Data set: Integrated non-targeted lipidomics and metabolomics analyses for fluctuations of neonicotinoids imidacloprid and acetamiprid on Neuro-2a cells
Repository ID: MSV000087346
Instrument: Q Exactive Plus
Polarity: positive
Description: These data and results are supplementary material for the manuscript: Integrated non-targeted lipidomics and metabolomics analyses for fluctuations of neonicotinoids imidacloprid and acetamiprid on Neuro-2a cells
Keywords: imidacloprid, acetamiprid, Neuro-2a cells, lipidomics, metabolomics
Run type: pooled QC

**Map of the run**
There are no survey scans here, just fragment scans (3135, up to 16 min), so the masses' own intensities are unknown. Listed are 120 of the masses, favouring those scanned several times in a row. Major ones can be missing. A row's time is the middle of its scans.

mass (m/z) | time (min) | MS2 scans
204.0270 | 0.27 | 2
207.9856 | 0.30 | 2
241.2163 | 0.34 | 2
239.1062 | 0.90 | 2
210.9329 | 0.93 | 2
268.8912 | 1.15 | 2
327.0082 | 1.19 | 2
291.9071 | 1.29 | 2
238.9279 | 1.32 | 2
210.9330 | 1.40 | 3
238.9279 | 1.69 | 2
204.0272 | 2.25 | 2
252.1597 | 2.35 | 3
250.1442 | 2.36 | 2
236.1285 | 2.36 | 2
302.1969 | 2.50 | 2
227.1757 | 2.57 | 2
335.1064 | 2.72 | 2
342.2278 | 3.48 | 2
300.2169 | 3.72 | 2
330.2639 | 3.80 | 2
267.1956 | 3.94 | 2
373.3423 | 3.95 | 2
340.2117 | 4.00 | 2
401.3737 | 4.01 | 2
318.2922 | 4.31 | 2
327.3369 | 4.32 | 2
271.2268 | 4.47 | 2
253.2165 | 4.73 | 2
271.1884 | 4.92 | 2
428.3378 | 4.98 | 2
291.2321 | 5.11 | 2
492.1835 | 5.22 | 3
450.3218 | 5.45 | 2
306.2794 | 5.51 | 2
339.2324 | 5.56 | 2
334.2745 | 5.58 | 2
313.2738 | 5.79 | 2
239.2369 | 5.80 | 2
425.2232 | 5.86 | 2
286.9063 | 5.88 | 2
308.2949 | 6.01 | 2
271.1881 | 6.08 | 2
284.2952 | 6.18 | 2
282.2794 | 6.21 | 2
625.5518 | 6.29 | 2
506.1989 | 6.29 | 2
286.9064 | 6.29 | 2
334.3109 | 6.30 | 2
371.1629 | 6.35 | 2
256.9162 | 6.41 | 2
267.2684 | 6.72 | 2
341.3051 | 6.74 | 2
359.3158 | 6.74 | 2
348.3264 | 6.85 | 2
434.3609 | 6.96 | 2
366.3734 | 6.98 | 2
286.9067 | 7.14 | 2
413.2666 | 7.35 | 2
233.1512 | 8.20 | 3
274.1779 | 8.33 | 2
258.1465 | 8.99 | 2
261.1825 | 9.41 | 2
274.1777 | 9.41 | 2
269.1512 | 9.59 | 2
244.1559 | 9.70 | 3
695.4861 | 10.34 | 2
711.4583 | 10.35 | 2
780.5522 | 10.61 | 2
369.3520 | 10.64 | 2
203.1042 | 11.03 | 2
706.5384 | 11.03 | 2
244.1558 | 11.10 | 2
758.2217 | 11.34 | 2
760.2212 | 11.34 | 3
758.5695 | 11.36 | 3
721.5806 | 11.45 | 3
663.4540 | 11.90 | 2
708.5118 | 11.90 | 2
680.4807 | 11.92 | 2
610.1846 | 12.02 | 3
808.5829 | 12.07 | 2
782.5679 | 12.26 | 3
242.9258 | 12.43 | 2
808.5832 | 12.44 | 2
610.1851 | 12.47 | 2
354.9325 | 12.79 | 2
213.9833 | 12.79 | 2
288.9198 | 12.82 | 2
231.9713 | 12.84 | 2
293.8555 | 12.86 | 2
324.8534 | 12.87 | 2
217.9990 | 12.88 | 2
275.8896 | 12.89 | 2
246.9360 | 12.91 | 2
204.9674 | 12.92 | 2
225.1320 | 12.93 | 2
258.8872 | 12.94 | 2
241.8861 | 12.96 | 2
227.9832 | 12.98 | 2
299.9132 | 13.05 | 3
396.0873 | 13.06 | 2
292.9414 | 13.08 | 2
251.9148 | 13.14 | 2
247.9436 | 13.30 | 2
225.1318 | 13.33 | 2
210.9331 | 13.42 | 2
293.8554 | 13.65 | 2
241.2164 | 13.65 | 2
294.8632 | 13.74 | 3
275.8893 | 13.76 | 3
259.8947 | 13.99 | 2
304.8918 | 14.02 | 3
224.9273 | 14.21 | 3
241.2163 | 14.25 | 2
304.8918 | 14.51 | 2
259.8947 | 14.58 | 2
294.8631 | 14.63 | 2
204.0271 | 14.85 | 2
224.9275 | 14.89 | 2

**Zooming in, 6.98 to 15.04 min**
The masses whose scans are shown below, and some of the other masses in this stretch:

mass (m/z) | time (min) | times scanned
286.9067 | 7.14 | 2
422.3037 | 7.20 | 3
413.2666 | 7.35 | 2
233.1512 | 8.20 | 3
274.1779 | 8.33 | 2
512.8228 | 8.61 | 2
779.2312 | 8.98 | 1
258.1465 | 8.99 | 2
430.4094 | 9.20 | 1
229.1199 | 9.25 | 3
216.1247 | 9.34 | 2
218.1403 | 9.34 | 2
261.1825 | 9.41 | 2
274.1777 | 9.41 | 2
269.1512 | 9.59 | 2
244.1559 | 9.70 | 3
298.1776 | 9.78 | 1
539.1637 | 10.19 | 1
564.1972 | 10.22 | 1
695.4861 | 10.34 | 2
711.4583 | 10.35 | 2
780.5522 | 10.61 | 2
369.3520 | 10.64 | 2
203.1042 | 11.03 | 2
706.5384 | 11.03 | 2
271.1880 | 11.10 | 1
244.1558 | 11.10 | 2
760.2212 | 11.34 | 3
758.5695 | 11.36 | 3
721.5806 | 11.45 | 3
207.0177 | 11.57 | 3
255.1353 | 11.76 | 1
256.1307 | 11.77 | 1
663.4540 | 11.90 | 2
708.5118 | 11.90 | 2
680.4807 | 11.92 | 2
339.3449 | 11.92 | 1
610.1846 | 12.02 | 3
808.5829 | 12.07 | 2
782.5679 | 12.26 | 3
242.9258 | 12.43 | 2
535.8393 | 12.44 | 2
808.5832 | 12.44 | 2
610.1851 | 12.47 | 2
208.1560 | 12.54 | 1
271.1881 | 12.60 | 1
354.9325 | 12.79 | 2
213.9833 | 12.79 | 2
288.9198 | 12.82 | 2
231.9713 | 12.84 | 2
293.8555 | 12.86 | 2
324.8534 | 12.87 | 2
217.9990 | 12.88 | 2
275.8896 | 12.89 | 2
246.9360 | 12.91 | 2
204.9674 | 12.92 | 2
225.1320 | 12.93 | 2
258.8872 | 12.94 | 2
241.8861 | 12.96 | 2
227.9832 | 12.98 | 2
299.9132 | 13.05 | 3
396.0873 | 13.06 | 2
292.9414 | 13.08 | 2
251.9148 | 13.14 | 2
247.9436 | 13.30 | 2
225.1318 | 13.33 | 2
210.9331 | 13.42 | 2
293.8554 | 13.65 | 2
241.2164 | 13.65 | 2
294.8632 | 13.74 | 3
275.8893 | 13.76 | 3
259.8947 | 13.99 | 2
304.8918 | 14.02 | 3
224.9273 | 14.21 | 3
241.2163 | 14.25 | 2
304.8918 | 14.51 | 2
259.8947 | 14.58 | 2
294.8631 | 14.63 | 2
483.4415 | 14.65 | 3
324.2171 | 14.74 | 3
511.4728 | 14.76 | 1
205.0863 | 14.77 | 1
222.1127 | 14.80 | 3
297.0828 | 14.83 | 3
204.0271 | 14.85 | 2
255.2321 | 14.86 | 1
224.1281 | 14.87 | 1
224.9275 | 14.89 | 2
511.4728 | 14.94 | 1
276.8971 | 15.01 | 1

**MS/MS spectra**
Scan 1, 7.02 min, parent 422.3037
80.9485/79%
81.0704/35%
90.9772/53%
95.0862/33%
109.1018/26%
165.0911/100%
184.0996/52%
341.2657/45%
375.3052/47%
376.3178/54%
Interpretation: Low-mass fragments fit 109.1018 C8H13+, 95.0862 C7H11+, 81.0704 C6H9+. Formula: undetermined. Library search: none.

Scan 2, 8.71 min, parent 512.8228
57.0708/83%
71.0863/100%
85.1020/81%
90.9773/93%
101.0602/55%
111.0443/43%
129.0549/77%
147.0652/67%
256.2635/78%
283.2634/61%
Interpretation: Low-mass fragments fit 129.0549 C6H9O3+, 111.0443 C6H7O2+, 101.0602 C5H9O2+, 85.1020 C6H13+, 71.0863 C5H11+. Formula: undetermined. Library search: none.

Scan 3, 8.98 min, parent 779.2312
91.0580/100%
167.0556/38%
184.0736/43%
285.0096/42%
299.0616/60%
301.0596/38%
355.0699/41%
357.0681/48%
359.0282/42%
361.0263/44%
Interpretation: Formula: undetermined. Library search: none.

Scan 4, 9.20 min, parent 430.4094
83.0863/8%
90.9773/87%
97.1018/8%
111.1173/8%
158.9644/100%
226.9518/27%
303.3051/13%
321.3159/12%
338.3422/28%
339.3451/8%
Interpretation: Low-mass fragments fit 111.1173 C8H15+, 97.1018 C7H13+, 83.0863 C6H11+. Formula: undetermined. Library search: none.

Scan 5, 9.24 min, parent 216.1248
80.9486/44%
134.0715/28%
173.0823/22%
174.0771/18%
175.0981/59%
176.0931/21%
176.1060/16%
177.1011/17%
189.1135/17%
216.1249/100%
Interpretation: Tentative composition C11H14N5+. This spectrum alone may not be enough to confirm it. (p = 0.80).
Assigned peaks:
216.1249 = precursor
189.1135 = C10H13N4+ (HCN lost)
176.1060 = C9H12N4+•
176.0931 = C8H10N5+ (C3H4 lost)
175.0981 = C9H11N4+ (C2H3N lost)
174.0771 = C8H8N5+ (C3H6 lost)
173.0823 = C9H9N4+ (C2H5N lost)
134.0715 = C7H8N3+ (C4H6N2 lost)

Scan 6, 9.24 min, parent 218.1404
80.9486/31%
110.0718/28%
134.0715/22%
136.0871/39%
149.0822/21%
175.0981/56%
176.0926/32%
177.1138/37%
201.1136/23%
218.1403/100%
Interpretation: Tentative composition C11H16N5+. This spectrum alone may not be enough to confirm it. (p = 0.67).
Assigned peaks:
218.1403 = precursor
201.1136 = C11H13N4+ (NH3 lost)
175.0981 = C9H11N4+ (C2H5N lost)
149.0822 = C7H9N4+ (C4H7N lost)
136.0871 = C7H10N3+ (C4H6N2 lost)
134.0715 = C7H8N3+ (C4H8N2 lost)
110.0718 = C5H8N3+ (C6H8N2 lost)

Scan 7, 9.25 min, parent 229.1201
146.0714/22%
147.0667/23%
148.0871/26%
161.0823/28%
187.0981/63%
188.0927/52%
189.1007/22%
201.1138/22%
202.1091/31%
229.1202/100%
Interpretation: Tentative composition C11H13N6+. This spectrum alone may not be enough to confirm it. (p = 0.74).
Assigned peaks:
229.1202 = precursor
202.1091 = C10H12N5+ (HCN lost)
189.1007 = C9H11N5+•
187.0981 = C10H11N4+ (CH2N2 lost)
161.0823 = C8H9N4+ (C3H4N2 lost)
148.0871 = C8H10N3+ (C3H3N3 lost)
147.0667 = C7H7N4+ (C4H6N2 lost)
146.0714 = C8H8N3+ (C3H5N3 lost)

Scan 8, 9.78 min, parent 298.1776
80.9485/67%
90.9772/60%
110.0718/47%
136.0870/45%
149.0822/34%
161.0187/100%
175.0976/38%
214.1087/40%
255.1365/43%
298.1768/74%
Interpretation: Low-mass fragments fit 136.0870 C7H10N3+, 110.0718 C5H8N3+. Possible markers: 110.0718 (histidine immonium). Formula: undetermined. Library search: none.

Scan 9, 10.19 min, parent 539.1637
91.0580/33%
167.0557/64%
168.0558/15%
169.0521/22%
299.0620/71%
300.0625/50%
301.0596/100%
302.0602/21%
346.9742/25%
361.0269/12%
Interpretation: Low-mass fragments fit 168.0558 C10H6N3+. Formula: undetermined. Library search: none.

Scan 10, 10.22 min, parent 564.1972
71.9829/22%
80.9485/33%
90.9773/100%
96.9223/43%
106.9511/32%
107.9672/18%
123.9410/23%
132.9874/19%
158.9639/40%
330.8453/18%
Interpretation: Formula: undetermined. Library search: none.

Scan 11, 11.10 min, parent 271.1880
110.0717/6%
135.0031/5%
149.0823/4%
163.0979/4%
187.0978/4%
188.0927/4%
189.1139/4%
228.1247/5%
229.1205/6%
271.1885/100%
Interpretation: Low-mass fragments fit 110.0717 C5H8N3+. Possible markers: 110.0717 (histidine immonium). Formula: undetermined. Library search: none.

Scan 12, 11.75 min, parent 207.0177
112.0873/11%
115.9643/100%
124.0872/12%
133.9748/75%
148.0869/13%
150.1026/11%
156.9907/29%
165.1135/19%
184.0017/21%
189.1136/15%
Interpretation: Formula: undetermined. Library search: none.

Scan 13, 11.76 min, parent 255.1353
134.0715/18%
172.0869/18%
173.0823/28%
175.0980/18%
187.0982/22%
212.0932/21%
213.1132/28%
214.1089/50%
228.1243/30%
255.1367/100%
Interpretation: Tentative composition C13H15N6+. This ion alone may not settle the call. (p = 0.82).
Assigned peaks:
255.1367 = precursor
228.1243 = C12H14N5+ (HCN lost)
214.1089 = C11H12N5+ (C2H3N lost)
213.1132 = C12H13N4+ (CH2N2 lost)
212.0932 = C11H10N5+ (C2H5N lost)
187.0982 = C10H11N4+ (C3H4N2 lost)
175.0980 = C9H11N4+ (C4H4N2 lost)
173.0823 = C9H9N4+ (C4H6N2 lost)
172.0869 = C10H10N3+ (C3H5N3 lost)
134.0715 = C7H8N3+ (C6H7N3 lost)

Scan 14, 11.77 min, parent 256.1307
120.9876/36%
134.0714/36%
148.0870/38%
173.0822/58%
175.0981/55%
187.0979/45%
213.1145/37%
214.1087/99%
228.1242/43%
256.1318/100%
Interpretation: Low-mass fragments fit 148.0870 C8H10N3+, 134.0714 C7H8N3+. Formula: undetermined. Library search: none.

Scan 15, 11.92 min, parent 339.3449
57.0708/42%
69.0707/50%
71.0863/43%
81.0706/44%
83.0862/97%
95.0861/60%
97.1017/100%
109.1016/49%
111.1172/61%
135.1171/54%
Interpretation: Lipid FA 22:1 amide (C22H43NO, [M+H]+); chains and positions are not fixed. The selected precursor is its M+1 isotope peak. (p = 0.93)

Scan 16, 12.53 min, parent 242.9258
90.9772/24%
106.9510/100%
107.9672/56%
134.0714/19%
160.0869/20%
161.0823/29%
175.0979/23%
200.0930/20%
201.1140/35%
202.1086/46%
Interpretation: Formula: undetermined. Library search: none.

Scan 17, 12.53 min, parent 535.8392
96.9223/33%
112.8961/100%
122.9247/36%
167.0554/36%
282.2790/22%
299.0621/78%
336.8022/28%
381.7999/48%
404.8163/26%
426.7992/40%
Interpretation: Reads as inorganic or metal-containing ion. (p = 0.80)

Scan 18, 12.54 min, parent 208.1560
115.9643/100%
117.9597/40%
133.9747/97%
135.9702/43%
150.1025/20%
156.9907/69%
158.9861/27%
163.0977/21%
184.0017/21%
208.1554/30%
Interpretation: Tentative composition C10H18N5+. This spectrum alone may not be enough to confirm it. Some main peaks are unassigned, so the spectrum may be mixed.

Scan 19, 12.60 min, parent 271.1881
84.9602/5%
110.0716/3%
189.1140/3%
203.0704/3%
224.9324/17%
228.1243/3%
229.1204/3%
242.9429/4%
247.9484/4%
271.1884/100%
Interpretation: Low-mass fragments fit 110.0716 C5H8N3+. Possible markers: 110.0716 (histidine immonium). Formula: undetermined. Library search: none.

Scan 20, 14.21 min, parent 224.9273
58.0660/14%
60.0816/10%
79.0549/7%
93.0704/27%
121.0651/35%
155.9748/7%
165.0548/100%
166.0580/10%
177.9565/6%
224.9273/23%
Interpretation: Formula: undetermined. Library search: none.

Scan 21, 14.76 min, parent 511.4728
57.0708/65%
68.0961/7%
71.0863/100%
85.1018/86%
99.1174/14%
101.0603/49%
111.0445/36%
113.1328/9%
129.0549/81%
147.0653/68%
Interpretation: Composition C32H63O4+; not identified further. (p = 0.98). Class: Fatty Acyls.
Assigned peaks:
147.0653 = C6H11O4+
129.0549 = C6H9O3+
113.1328 = C8H17+
111.0445 = C6H7O2+
101.0603 = C5H9O2+
99.1174 = C7H15+
85.1018 = C6H13+
71.0863 = C5H11+
57.0708 = C4H9+

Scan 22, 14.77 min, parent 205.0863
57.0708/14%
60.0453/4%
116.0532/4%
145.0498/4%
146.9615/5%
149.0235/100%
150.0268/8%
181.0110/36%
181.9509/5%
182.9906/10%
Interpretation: Composition C12H13O3+; not identified further. (p = 0.99).
Possible structures for C12H14O4 [M+H-H2O]+ (probability):
15% Diethyl phthalate, CCOC(=O)c1ccccc1C(=O)OCC
10% Monobutyl phthalate, CCCCOC(=O)c1ccccc1C(=O)O
75% something else
Assigned peaks:
149.0235 = C8H5O3+ (C4H8 lost)
57.0708 = C4H9+ (C8H4O3 lost)

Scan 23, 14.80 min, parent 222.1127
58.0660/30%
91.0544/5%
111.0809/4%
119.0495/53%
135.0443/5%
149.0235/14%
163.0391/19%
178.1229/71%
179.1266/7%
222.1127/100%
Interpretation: Composition C12H16NO3+; not identified further. (p = 1.00).
Possible structures for C12H16NO3 [M]+ (probability):
9% C[N+](C)(C)CC(=O)c1ccc(C(=O)O)cc1 (in silico)
7% C[N+](C)(C)C(C(=O)O)C(=O)c1ccccc1 (in silico)
84% something else
Assigned peaks:
222.1127 = precursor
178.1229 = C11H16NO+ (CO2 lost)
163.0391 = C9H7O3+ (C3H9N lost)
149.0235 = C8H5O3+ (C4H11N lost)
135.0443 = C8H7O2+ (C4H9NO lost)
119.0495 = C8H7O+ (C4H9NO2 lost)
111.0809 = C7H11O+ (C5H5NO2 lost)
91.0544 = C7H7+ (C5H9NO3 lost)
58.0660 = C3H8N+ (C9H8O3 lost)

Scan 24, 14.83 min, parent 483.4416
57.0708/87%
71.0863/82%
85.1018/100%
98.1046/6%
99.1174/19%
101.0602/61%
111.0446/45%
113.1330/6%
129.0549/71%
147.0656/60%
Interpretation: Composition C30H59O4+; not identified further. (p = 0.98). Class: Fatty Acyls.
Assigned peaks:
147.0656 = C6H11O4+
129.0549 = C6H9O3+
113.1330 = C8H17+
111.0446 = C6H7O2+
101.0602 = C5H9O2+
99.1174 = C7H15+
85.1018 = C6H13+
71.0863 = C5H11+
57.0708 = C4H9+

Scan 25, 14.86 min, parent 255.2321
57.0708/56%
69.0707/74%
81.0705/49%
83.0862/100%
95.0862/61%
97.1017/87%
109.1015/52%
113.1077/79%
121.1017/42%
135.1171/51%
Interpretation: Composition C16H31O2+; not identified further. (p = 1.00).
Assigned peaks:
135.1171 = C10H15+
121.1017 = C9H13+
109.1015 = C8H13+ (C8H18O2 lost)
97.1017 = C7H13+ (C9H18O2 lost)
95.0862 = C7H11+ (C9H20O2 lost)
83.0862 = C6H11+ (C10H20O2 lost)
81.0705 = C6H9+ (C10H22O2 lost)
69.0707 = C5H9+ (C11H22O2 lost)
57.0708 = C4H9+ (C12H22O2 lost)

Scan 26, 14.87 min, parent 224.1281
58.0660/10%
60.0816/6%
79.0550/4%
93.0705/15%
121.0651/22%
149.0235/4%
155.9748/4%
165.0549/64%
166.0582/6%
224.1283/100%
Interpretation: Composition C12H18NO3+; not identified further. (p = 1.00).
Assigned peaks:
224.1283 = precursor
165.0549 = C9H9O3+ (C3H9N lost)
121.0651 = C8H9O+ (C4H9NO2 lost)
93.0705 = C7H9+ (C5H9NO3 lost)
79.0550 = C6H7+ (C6H11NO3 lost)
60.0816 = C3H10N+ (C9H8O3 lost)
58.0660 = C3H8N+ (C9H10O3 lost)

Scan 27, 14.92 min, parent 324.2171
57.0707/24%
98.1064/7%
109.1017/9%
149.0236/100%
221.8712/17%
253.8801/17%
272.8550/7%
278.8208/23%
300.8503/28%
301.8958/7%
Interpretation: C18H30NO4+; most likely C18H26O4 as [M+NH4]+. No structure assigned. (p = 0.93). Class: Benzene and substituted derivatives.
Possible structures for C18H26O4 [M+NH4]+ (probability):
6% Decyl hydrogen phthalate, CCCCCCCCCCOC(=O)c1ccccc1C(=O)O
5% Dipentyl phthalate, CCCCCOC(=O)c1ccccc1C(=O)OCCCCC
3% Monoisodecyl phthalate, CC(C)CCCCCCCOC(=O)c1ccccc1C(=O)O
86% something else
Assigned peaks:
149.0236 = C8H5O3+
109.1017 = C8H13+
57.0707 = C4H9+

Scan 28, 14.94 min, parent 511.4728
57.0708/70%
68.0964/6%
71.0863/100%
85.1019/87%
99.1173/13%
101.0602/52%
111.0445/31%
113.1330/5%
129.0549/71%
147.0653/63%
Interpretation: Composition C32H63O4+; not identified further. (p = 0.98). Class: Fatty Acyls.
Assigned peaks:
147.0653 = C6H11O4+
129.0549 = C6H9O3+
113.1330 = C8H17+
111.0445 = C6H7O2+
101.0602 = C5H9O2+
99.1173 = C7H15+
85.1019 = C6H13+
71.0863 = C5H11+
57.0708 = C4H9+

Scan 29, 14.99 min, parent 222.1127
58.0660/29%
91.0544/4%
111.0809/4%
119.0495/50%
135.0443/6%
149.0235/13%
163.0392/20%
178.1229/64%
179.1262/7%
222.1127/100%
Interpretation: Composition C12H16NO3+; not identified further. (p = 1.00).
Possible structures for C12H16NO3 [M]+ (probability):
9% C[N+](C)(C)CC(=O)c1ccc(C(=O)O)cc1 (in silico)
7% C[N+](C)(C)C(C(=O)O)C(=O)c1ccccc1 (in silico)
84% something else
Assigned peaks:
222.1127 = precursor
178.1229 = C11H16NO+ (CO2 lost)
163.0392 = C9H7O3+ (C3H9N lost)
149.0235 = C8H5O3+ (C4H11N lost)
135.0443 = C8H7O2+ (C4H9NO lost)
119.0495 = C8H7O+ (C4H9NO2 lost)
111.0809 = C7H11O+ (C5H5NO2 lost)
91.0544 = C7H7+ (C5H9NO3 lost)
58.0660 = C3H8N+ (C9H8O3 lost)

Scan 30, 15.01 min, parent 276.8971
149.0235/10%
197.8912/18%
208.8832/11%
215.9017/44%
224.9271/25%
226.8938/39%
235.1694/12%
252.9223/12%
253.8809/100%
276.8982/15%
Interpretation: Reads as inorganic or metal-containing ion. (p = 0.80)

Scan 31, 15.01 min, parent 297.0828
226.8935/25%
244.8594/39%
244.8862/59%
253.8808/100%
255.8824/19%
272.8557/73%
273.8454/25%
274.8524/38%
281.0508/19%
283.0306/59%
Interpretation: Formula: undetermined. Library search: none.

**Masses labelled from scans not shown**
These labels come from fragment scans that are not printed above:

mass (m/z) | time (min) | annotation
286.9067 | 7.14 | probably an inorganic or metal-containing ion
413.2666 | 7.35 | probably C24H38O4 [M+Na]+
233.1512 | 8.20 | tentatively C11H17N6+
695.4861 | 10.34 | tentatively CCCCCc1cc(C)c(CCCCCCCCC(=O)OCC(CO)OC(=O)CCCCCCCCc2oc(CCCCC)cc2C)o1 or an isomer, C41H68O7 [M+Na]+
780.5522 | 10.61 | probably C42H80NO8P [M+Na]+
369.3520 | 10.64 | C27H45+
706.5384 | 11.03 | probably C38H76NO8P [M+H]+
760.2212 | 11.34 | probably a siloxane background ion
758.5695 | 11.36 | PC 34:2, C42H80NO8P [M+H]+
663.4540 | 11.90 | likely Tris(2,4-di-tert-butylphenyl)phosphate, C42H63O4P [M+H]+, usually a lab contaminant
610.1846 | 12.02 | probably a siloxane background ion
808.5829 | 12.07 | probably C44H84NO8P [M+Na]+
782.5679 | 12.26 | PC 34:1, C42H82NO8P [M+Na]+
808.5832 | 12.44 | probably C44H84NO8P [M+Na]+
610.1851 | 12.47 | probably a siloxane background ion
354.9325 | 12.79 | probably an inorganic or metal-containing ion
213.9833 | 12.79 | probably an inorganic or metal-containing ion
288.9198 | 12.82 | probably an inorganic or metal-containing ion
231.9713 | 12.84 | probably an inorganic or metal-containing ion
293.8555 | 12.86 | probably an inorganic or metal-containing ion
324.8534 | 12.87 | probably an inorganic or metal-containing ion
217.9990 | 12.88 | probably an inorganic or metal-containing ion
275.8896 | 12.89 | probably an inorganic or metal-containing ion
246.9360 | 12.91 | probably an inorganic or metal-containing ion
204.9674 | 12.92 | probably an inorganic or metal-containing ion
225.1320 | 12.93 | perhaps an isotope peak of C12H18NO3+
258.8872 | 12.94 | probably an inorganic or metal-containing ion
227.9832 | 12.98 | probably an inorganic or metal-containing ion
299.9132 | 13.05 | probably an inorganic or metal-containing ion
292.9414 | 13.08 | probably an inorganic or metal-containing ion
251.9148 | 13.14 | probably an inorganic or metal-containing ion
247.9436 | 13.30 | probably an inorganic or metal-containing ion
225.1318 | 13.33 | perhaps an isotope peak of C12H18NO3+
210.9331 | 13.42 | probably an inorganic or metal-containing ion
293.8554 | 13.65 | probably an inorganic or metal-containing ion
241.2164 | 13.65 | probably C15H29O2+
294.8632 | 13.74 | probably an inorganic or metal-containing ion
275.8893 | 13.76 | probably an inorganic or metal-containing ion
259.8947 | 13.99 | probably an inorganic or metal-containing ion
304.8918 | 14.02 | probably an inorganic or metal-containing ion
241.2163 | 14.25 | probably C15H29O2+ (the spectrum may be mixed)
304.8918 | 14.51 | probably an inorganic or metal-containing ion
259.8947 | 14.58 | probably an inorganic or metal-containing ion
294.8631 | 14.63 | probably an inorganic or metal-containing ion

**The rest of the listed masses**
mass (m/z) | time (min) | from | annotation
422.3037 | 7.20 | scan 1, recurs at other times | not assigned (perhaps background, or a peak's tail)
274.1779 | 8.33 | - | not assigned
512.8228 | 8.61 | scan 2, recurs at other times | not assigned (perhaps background, or a peak's tail)
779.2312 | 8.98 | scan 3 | not assigned
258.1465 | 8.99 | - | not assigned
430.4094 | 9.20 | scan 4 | not assigned
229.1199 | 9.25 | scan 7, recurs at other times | tentatively C11H13N6+ (perhaps background, or a peak's tail)
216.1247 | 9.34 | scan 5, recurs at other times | tentatively C11H14N5+ (perhaps background, or a peak's tail)
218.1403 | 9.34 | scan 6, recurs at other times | tentatively C11H16N5+ (perhaps background, or a peak's tail)
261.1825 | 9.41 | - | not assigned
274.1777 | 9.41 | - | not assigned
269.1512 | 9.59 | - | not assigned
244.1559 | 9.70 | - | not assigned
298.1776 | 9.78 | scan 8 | not assigned
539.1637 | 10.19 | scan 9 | not assigned
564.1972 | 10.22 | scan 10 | not assigned
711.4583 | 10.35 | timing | probably [M+K]+ of the molecule that gives 695.4861 (C41H68O7)
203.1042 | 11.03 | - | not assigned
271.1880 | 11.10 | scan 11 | not assigned
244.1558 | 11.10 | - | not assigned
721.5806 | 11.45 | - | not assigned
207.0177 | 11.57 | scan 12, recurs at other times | not assigned (perhaps background, or a peak's tail)
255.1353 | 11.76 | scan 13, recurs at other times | tentatively C13H15N6+ (perhaps background, or a peak's tail)
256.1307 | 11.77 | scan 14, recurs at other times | not assigned (perhaps background, or a peak's tail)
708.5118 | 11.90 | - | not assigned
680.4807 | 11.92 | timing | probably [M+NH4]+ of the molecule that gives 663.4540 (likely Tris(2,4-di-tert-butylphenyl)phosphate), usually a lab contaminant
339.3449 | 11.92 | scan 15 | perhaps an isotope peak of C22H44NO+
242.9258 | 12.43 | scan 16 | not assigned
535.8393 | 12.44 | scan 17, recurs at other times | probably an inorganic or metal-containing ion (perhaps background, or a peak's tail)
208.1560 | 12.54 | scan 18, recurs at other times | tentatively C10H18N5+ (the spectrum may be mixed) (perhaps background, or a peak's tail)
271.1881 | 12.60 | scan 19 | not assigned
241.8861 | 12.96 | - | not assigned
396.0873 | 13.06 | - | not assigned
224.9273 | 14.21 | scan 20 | not assigned
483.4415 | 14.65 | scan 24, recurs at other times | C30H59O4+ (perhaps background, or a peak's tail)
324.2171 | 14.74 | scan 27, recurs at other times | probably C18H26O4 [M+NH4]+ (perhaps background, or a peak's tail)
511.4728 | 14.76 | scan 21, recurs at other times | C32H63O4+ (perhaps background, or a peak's tail)
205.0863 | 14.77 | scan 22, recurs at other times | C12H13O3+ (perhaps background, or a peak's tail)
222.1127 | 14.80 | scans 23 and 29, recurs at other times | C12H16NO3+ (perhaps background, or a peak's tail)
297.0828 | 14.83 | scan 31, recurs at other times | not assigned (perhaps background, or a peak's tail)
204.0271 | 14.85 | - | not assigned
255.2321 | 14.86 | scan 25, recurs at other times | C16H31O2+ (perhaps background, or a peak's tail)
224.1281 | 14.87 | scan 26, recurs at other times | C12H18NO3+ (perhaps background, or a peak's tail)
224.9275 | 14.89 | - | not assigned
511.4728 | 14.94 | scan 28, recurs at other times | C32H63O4+ (perhaps background, or a peak's tail)
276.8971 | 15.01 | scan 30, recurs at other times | probably an inorganic or metal-containing ion (perhaps background, or a peak's tail)

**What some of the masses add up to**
- At 10.34 min, 2 masses probably come from one molecule, tentatively CCCCCc1cc(C)c(CCCCCCCCC(=O)OCC(CO)OC(=O)CCCCCCCCc2oc(CCCCC)cc2C)o1 or an isomer (C41H68O7): 695.4861 [M+Na]+ and 711.4583 [M+K]+.
- At 11.90 min, 2 masses probably come from one molecule, likely Tris(2,4-di-tert-butylphenyl)phosphate (C42H63O4P), usually a lab contaminant: 663.4540 [M+H]+ and 680.4807 [M+NH4]+.